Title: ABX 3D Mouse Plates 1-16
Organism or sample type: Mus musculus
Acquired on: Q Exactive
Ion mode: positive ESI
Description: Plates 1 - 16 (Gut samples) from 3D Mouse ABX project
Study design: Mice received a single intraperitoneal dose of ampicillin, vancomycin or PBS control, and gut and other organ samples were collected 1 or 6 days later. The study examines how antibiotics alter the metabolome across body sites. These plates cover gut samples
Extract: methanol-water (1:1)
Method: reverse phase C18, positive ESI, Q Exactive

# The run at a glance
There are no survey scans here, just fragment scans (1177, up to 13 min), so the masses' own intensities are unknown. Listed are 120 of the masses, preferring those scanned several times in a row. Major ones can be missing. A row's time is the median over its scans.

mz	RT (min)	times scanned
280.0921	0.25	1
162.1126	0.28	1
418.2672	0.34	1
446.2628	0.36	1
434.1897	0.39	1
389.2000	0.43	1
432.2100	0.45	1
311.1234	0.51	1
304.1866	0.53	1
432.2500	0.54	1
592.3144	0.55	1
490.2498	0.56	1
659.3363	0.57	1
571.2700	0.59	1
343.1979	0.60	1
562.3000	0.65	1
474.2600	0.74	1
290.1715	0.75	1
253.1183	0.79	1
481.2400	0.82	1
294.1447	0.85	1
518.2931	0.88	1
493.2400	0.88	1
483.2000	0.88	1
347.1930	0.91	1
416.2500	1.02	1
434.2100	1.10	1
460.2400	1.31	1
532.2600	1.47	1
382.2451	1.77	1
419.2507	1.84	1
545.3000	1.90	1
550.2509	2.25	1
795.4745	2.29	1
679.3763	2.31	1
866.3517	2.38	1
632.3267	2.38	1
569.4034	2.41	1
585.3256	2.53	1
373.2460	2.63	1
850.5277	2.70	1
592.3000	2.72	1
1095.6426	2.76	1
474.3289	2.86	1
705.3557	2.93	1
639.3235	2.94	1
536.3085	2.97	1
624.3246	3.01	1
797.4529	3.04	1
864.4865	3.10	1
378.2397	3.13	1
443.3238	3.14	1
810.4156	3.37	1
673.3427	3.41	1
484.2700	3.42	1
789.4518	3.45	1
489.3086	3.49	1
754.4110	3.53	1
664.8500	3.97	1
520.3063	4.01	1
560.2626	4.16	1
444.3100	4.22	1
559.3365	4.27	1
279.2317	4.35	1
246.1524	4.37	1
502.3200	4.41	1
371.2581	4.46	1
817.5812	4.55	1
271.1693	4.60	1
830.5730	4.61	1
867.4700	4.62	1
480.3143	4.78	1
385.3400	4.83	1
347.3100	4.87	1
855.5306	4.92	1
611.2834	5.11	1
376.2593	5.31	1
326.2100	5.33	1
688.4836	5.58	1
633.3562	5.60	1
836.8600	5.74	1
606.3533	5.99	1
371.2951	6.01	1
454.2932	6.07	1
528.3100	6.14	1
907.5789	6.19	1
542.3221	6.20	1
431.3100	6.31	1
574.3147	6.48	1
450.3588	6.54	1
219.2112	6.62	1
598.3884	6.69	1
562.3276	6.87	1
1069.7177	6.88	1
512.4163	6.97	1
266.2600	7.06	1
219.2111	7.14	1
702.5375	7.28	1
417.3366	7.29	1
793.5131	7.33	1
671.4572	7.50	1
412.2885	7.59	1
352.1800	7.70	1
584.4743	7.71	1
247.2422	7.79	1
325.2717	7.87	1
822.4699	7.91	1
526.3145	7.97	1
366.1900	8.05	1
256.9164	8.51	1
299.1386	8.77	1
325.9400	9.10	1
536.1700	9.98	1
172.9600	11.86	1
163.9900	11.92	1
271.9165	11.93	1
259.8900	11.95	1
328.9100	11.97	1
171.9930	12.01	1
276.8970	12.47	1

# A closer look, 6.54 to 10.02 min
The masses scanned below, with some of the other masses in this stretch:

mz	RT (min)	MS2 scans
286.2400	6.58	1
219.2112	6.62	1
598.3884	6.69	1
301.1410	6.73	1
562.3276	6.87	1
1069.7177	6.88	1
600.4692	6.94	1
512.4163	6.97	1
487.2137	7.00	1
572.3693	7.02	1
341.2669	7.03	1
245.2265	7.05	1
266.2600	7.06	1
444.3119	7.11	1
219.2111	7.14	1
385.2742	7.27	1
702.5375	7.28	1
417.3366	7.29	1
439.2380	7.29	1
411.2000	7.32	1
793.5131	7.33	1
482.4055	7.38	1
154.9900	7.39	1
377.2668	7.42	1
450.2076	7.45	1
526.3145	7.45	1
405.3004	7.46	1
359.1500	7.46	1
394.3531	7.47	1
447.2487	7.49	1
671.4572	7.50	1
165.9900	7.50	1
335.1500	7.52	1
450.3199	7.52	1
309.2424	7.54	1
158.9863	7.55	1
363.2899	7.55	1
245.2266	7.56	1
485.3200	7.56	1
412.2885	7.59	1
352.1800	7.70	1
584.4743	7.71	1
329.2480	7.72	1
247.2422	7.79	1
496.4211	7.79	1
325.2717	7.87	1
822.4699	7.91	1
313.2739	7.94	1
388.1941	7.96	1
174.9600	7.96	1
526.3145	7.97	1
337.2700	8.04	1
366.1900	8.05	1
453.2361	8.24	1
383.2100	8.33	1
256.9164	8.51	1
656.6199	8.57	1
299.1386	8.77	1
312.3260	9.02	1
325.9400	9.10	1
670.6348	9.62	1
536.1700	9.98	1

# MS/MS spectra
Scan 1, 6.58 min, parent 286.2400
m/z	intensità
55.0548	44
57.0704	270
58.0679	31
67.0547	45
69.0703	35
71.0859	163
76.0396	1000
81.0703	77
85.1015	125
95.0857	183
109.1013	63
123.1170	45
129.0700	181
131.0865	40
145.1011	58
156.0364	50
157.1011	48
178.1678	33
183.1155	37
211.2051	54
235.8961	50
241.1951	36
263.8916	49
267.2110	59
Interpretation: By mass alone: 85.1015 C6H13+, 81.0703 C6H9+, 76.0396 C2H6NO2+, 71.0859 C5H11+, 57.0704 C4H9+. No confident formula. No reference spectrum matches.

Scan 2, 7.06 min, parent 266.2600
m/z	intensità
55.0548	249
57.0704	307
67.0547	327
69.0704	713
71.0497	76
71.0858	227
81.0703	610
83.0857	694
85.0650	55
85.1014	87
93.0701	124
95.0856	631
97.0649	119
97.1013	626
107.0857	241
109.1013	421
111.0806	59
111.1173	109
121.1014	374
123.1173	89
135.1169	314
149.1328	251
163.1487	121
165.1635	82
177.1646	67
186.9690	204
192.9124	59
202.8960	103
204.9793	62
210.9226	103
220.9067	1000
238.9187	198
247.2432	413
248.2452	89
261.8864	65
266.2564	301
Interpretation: By mass alone: 165.1635 C12H21+, 163.1487 C12H19+, 149.1328 C11H17+, 135.1169 C10H15+, 123.1173 C9H15+, 121.1014 C9H13+, 111.1173 C8H15+, 109.1013 C8H13+, 107.0857 C8H11+, 97.1013 C7H13+, 95.0856 C7H11+, 93.0701 C7H9+, 85.1014 C6H13+, 83.0857 C6H11+, 81.0703 C6H9+, 71.0858 C5H11+, 69.0704 C5H9+, 67.0547 C5H7+, 57.0704 C4H9+, 55.0548 C4H7+. No confident formula. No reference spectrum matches.

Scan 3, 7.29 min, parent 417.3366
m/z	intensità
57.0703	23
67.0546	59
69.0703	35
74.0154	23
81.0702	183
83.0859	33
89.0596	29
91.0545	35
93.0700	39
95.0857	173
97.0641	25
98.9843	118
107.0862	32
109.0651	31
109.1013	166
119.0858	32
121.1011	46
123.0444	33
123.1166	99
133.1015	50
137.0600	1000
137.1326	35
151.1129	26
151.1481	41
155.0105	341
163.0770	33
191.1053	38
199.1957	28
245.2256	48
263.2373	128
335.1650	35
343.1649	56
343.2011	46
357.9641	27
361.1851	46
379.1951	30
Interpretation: The ion is C27H45O3+. A better scan would help confirm this. Confidence 0.96.
Peaks:
- 263.2373: C18H31O+ loss of C9H14O2
- 151.1481: C11H19+
- 137.0600: C8H9O2+
- 133.1015: C10H13+
- 123.1166: C9H15+
- 121.1011: C9H13+
- 109.1013: C8H13+
- 95.0857: C7H11+
- 81.0702: C6H9+
- 67.0546: C5H7+

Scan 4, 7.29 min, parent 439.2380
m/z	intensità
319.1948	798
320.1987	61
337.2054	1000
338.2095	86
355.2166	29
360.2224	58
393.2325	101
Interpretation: Precursor loses CH2O2 to 393.2325. Ranked ion formulas (unconfirmed): C21H35N4O4S+, score 0.35. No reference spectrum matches.

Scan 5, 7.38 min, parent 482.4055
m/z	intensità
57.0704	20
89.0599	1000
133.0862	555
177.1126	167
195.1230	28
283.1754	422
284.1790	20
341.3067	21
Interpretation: Ion C25H56NO7+, likely [M+NH4]+ of C25H52O7; structure open. Confidence 0.89. Likely class: Organooxygen compounds.
Candidates for C25H52O7 [M+NH4]+, with the chance of each:
- CCCCCCCCCCCCCOCCOCCOCCOCCOCCOCCO 0.27
- CCCCCCCCCCCC(C)OCCOCCOCCOCCOCCOCCO (in silico) 0.08
- other 0.65
Peaks:
- 283.1754: C12H27O7+ loss of C13H29N

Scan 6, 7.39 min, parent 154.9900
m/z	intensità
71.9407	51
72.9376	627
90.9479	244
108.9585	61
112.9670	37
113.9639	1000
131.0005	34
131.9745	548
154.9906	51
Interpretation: Likely inorganic or metal-containing ion. Confidence 0.80.

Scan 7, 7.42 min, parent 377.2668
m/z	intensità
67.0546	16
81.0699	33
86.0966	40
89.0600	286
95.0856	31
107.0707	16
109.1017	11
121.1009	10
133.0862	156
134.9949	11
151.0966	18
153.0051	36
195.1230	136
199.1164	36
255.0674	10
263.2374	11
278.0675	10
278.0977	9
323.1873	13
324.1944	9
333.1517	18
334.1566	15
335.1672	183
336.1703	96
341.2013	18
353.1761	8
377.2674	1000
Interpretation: By mass alone: 133.0862 C6H13O3+, 107.0707 C4H11O3+, 95.0856 C7H11+, 89.0600 C4H9O2+, 86.0966 C5H12N+, 81.0699 C6H9+, 67.0546 C5H7+. No confident formula. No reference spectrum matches.

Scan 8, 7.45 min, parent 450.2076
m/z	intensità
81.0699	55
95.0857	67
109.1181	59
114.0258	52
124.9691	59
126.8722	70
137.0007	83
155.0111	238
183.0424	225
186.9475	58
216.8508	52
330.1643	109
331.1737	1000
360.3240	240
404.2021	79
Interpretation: By mass alone: 95.0857 C7H11+, 81.0699 C6H9+. No confident formula. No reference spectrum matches.

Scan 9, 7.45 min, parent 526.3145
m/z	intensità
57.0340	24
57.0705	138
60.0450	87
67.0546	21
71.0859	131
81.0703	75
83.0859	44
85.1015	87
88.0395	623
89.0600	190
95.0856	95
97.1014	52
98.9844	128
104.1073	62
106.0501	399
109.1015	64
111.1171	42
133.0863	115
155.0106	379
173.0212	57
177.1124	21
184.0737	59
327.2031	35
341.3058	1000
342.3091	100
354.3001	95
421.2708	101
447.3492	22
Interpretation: A weak lead: LPS 18:0, C24H48NO9P, [M+H]+. Confidence 0.92.
Peaks:
- 421.2708: C21H42O6P+ loss of C3H7NO3
- 354.3001: C21H40NO3+ loss of C3H9O6P
- 341.3058: C21H41O3+ loss of C3H8NO6P
- 184.0737: C5H15NO4P+
- 173.0212: C3H10O6P+
- 155.0106: C3H8O5P+
- 133.0863: C6H13O3+
- 111.1171: C8H15+
- 109.1015: C8H13+
- 106.0501: C3H8NO3+
- 104.1073: C5H14NO+
- 98.9844: H4O4P+
- 97.1014: C7H13+
- 95.0856: C7H11+
- 89.0600: C4H9O2+
- 88.0395: C3H6NO2+
- 85.1015: C6H13+
- 83.0859: C6H11+
- 81.0703: C6H9+
- 71.0859: C5H11+
- 60.0450: C2H6NO+
- 57.0705: C4H9+

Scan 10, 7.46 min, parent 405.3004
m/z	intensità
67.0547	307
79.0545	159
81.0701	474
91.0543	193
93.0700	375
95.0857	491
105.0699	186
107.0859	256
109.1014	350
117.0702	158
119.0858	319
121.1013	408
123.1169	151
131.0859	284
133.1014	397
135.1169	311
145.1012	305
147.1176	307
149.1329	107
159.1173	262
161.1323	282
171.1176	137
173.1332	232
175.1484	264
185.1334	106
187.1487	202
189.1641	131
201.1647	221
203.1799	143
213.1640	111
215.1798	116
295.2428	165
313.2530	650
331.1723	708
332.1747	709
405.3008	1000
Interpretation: The ion is C25H41O4+. Confidence 1.00. Likely class: Glycerolipids.
Peaks:
- 405.3008: precursor
- 313.2530: C22H33O+ loss of C3H8O3
- 295.2428: C22H31+
- 215.1798: C16H23+ loss of C9H18O4
- 213.1640: C16H21+ loss of C9H20O4
- 203.1799: C15H23+
- 201.1647: C15H21+
- 189.1641: C14H21+
- 187.1487: C14H19+
- 185.1334: C14H17+
- 175.1484: C13H19+
- 173.1332: C13H17+
- 171.1176: C13H15+
- 161.1323: C12H17+
- 159.1173: C12H15+
- 149.1329: C11H17+
- 147.1176: C11H15+
- 145.1012: C11H13+
- 135.1169: C10H15+
- 133.1014: C10H13+
- 131.0859: C10H11+
- 123.1169: C9H15+
- 121.1013: C9H13+
- 119.0858: C9H11+
- 117.0702: C9H9+
- 109.1014: C8H13+
- 107.0859: C8H11+
- 105.0699: C8H9+
- 95.0857: C7H11+
- 93.0700: C7H9+
- 91.0543: C7H7+
- 81.0701: C6H9+
- 79.0545: C6H7+
- 67.0547: C5H7+

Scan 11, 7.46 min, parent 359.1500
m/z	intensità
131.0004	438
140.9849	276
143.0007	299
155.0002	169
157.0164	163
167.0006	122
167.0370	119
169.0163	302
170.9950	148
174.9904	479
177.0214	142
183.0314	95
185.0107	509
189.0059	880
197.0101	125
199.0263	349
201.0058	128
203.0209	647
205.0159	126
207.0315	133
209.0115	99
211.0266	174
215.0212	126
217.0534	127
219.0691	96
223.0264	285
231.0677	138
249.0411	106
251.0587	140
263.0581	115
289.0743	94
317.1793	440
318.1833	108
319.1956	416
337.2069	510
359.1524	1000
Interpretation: Likely metal adduct ion. Confidence 0.81.

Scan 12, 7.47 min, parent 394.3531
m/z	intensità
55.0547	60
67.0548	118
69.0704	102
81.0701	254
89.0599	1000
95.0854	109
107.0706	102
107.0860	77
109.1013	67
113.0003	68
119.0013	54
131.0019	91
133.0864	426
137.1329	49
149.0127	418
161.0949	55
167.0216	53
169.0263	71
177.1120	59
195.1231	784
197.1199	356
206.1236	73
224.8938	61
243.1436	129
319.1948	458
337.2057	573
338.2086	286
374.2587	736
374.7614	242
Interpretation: The ion is C21H48NO5+. A better scan would help confirm this.

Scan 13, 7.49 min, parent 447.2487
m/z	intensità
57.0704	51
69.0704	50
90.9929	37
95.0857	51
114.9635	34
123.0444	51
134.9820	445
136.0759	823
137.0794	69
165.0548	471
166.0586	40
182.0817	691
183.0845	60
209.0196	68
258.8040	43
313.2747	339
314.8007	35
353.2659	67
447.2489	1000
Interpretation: Tentative composition C20H41NaO7P+. A better scan would help confirm this.

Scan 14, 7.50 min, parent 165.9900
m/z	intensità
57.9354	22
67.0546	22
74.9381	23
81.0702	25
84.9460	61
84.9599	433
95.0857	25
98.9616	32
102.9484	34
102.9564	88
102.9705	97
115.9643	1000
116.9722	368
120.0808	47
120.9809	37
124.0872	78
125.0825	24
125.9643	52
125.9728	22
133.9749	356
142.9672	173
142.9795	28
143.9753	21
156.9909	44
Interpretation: Likely inorganic or metal-containing ion. Confidence 0.80.

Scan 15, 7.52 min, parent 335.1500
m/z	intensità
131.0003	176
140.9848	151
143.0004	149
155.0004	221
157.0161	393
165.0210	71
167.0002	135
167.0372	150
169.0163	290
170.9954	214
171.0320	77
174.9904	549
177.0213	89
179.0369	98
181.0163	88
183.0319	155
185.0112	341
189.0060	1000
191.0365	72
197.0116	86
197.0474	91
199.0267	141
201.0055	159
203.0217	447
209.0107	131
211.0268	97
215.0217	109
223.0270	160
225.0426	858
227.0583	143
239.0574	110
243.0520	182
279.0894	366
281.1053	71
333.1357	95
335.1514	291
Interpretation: Reads as nickel adduct ion (NiC16H27N3O+). Confidence 0.84.

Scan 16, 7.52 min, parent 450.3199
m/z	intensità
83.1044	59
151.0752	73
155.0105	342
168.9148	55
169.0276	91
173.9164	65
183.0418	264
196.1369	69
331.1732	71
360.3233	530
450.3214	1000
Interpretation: Tentative composition C24H45NNaO5+. A better scan would help confirm this. Confidence 0.71.
Peaks:
- 450.3214: precursor
- 360.3233: C22H43NNaO+ loss of C2H2O4
- 151.0752: C9H11O2+

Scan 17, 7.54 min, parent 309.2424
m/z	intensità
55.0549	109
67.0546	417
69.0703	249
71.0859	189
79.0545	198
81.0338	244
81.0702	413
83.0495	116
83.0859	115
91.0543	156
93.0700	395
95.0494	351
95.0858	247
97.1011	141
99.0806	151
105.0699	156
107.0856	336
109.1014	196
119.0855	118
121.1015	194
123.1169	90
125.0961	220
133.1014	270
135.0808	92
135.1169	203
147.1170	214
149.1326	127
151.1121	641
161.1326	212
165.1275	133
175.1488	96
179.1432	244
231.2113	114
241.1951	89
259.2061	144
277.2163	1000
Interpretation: A weak lead: FA 18:3;O methyl ester, C19H32O3, [M+H]+. Confidence 0.62.
Peaks:
- 277.2163: C18H29O2+ loss of CH4O
- 259.2061: C18H27O+
- 241.1951: C18H25+
- 231.2113: C17H27+ loss of C2H6O3
- 179.1432: C12H19O+ loss of C7H14O2
- 175.1488: C13H19+ loss of C6H14O3
- 165.1275: C11H17O+ loss of C8H16O2
- 161.1326: C12H17+ loss of C7H16O3
- 151.1121: C10H15O+ loss of C9H18O2
- 149.1326: C11H17+ loss of C8H16O3
- 147.1170: C11H15+ loss of C8H18O3
- 135.1169: C10H15+ loss of C9H18O3
- 135.0808: C9H11O+ loss of C10H22O2
- 133.1014: C10H13+ loss of C9H20O3
- 125.0961: C8H13O+ loss of C11H20O2
- 123.1169: C9H15+ loss of C10H18O3
- 121.1015: C9H13+ loss of C10H20O3
- 119.0855: C9H11+ loss of C10H22O3
- 109.1014: C8H13+
- 107.0856: C8H11+
- 105.0699: C8H9+
- 99.0806: C6H11O+
- 97.1011: C7H13+
- 95.0858: C7H11+
- 95.0494: C6H7O+
- 93.0700: C7H9+
- 91.0543: C7H7+
- 83.0859: C6H11+
- 83.0495: C5H7O+
- 81.0702: C6H9+
- 81.0338: C5H5O+
- 79.0545: C6H7+
- 71.0859: C5H11+
- 69.0703: C5H9+
- 67.0546: C5H7+
- 55.0549: C4H7+

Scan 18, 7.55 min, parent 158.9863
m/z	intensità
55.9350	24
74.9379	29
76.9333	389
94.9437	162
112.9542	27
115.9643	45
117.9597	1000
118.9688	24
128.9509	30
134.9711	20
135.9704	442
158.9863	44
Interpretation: Likely inorganic or metal-containing ion. Confidence 0.80.

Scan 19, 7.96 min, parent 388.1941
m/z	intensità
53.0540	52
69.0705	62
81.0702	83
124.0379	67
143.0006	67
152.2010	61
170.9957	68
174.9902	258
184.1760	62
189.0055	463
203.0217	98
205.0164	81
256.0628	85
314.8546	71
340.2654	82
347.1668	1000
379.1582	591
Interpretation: By mass alone: 81.0702 C6H9+, 69.0705 C5H9+. No confident formula. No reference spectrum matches.

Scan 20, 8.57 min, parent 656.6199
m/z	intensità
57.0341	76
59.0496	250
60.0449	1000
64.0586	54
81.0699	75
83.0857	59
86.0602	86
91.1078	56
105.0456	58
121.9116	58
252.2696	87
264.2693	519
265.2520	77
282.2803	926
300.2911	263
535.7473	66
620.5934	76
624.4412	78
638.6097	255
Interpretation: Ion C40H82NO5+, likely [M+H]+ of C40H81NO5; structure open. Confidence 0.97. Likely class: Sphingolipids.
Peaks:
- 638.6097: C40H80NO4+ loss of H2O
- 300.2911: C18H38NO2+
- 282.2803: C18H36NO+
- 265.2520: C18H33O+
- 264.2693: C18H34N+
- 252.2696: C17H34N+
- 86.0602: C4H8NO+
- 83.0857: C6H11+
- 81.0699: C6H9+
- 60.0449: C2H6NO+
- 59.0496: C3H7O+
- 57.0341: C3H5O+

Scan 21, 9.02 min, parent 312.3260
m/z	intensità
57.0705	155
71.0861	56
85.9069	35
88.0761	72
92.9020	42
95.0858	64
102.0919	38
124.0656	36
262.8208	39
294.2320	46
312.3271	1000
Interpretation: Ion C20H42NO+, likely [M+H]+ of C20H41NO; structure open. Confidence 0.87.
Candidates for C20H41NO [M+H]+, with the chance of each:
- 4-hexadecylmorpholine, CCCCCCCCCCCCCCCCN1CCOCC1 0.11
- other 0.89
Peaks:
- 312.3271: precursor
- 102.0919: C5H12NO+
- 95.0858: C7H11+
- 88.0761: C4H10NO+
- 71.0861: C5H11+
- 57.0705: C4H9+

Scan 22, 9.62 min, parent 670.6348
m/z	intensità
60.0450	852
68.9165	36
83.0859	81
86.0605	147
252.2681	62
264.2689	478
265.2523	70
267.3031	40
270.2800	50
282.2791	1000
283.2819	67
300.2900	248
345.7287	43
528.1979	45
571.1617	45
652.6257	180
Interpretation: Ion C41H84NO5+, likely [M+H]+ of C41H83NO5; structure open. Confidence 0.93. Likely class: Sphingolipids.
Peaks:
- 652.6257: C41H82NO4+ loss of H2O
- 300.2900: C18H38NO2+
- 282.2791: C18H36NO+
- 270.2800: C17H36NO+
- 265.2523: C18H33O+
- 264.2689: C18H34N+
- 252.2681: C17H34N+
- 86.0605: C4H8NO+
- 83.0859: C6H11+
- 60.0450: C2H6NO+

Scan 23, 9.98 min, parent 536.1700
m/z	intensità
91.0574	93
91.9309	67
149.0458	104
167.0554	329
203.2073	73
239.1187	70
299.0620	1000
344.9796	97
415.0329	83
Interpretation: Likely siloxane background ion. Confidence 0.95.

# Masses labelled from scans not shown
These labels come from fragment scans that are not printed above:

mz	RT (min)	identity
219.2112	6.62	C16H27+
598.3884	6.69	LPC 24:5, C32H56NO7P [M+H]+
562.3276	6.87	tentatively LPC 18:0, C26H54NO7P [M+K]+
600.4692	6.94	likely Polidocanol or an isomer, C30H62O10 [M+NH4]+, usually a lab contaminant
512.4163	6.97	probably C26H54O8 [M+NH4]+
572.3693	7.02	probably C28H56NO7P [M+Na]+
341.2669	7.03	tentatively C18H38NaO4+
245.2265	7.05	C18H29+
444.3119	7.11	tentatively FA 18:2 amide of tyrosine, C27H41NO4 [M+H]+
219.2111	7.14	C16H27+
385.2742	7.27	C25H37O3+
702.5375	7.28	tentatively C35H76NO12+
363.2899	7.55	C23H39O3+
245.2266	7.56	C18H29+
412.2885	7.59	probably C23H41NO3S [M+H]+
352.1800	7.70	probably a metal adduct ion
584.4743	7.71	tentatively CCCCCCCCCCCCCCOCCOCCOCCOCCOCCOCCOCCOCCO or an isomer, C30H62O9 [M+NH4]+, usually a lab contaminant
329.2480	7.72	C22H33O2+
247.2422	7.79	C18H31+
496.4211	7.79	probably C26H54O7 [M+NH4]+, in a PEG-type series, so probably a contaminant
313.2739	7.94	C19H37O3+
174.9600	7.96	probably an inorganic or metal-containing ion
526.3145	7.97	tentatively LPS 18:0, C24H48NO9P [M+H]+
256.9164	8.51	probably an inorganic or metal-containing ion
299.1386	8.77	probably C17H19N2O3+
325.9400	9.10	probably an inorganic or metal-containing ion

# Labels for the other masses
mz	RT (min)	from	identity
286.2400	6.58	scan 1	not assigned
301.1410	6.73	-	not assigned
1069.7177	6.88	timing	probably [2M+Na]+ of the molecule that gives 562.3276 (tentatively LPC 18:0)
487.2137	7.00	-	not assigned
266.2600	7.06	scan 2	not assigned
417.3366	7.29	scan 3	probably C27H45O3+
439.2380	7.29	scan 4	not assigned
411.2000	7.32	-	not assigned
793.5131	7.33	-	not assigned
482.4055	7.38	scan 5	probably C25H52O7 [M+NH4]+
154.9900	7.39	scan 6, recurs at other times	probably an inorganic or metal-containing ion (perhaps background, or a peak's tail)
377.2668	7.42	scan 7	not assigned
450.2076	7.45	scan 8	not assigned
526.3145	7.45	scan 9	tentatively LPS 18:0, C24H48NO9P [M+H]+
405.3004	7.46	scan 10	C25H41O4+
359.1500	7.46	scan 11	probably a metal adduct ion
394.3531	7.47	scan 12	probably C21H48NO5+
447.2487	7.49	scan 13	tentatively C20H41NaO7P+
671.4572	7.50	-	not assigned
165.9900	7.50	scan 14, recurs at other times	probably an inorganic or metal-containing ion (perhaps background, or a peak's tail)
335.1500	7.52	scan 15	probably a nickel adduct ion
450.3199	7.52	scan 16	tentatively C24H45NNaO5+
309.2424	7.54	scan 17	tentatively FA 18:3;O methyl ester, C19H32O3 [M+H]+
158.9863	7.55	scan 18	probably an inorganic or metal-containing ion
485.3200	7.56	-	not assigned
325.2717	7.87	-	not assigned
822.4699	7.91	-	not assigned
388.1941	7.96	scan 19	not assigned
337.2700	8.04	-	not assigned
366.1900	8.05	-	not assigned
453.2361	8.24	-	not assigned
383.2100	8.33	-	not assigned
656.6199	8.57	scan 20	probably C40H81NO5 [M+H]+
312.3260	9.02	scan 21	probably C20H41NO [M+H]+
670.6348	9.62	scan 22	probably C41H83NO5 [M+H]+
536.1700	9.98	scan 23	probably a siloxane background ion

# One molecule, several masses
- At 6.87 min, 2 masses probably come from one molecule, tentatively LPC 18:0 (C26H54NO7P): 562.3276 [M+K]+ and 1069.7177 [2M+Na]+.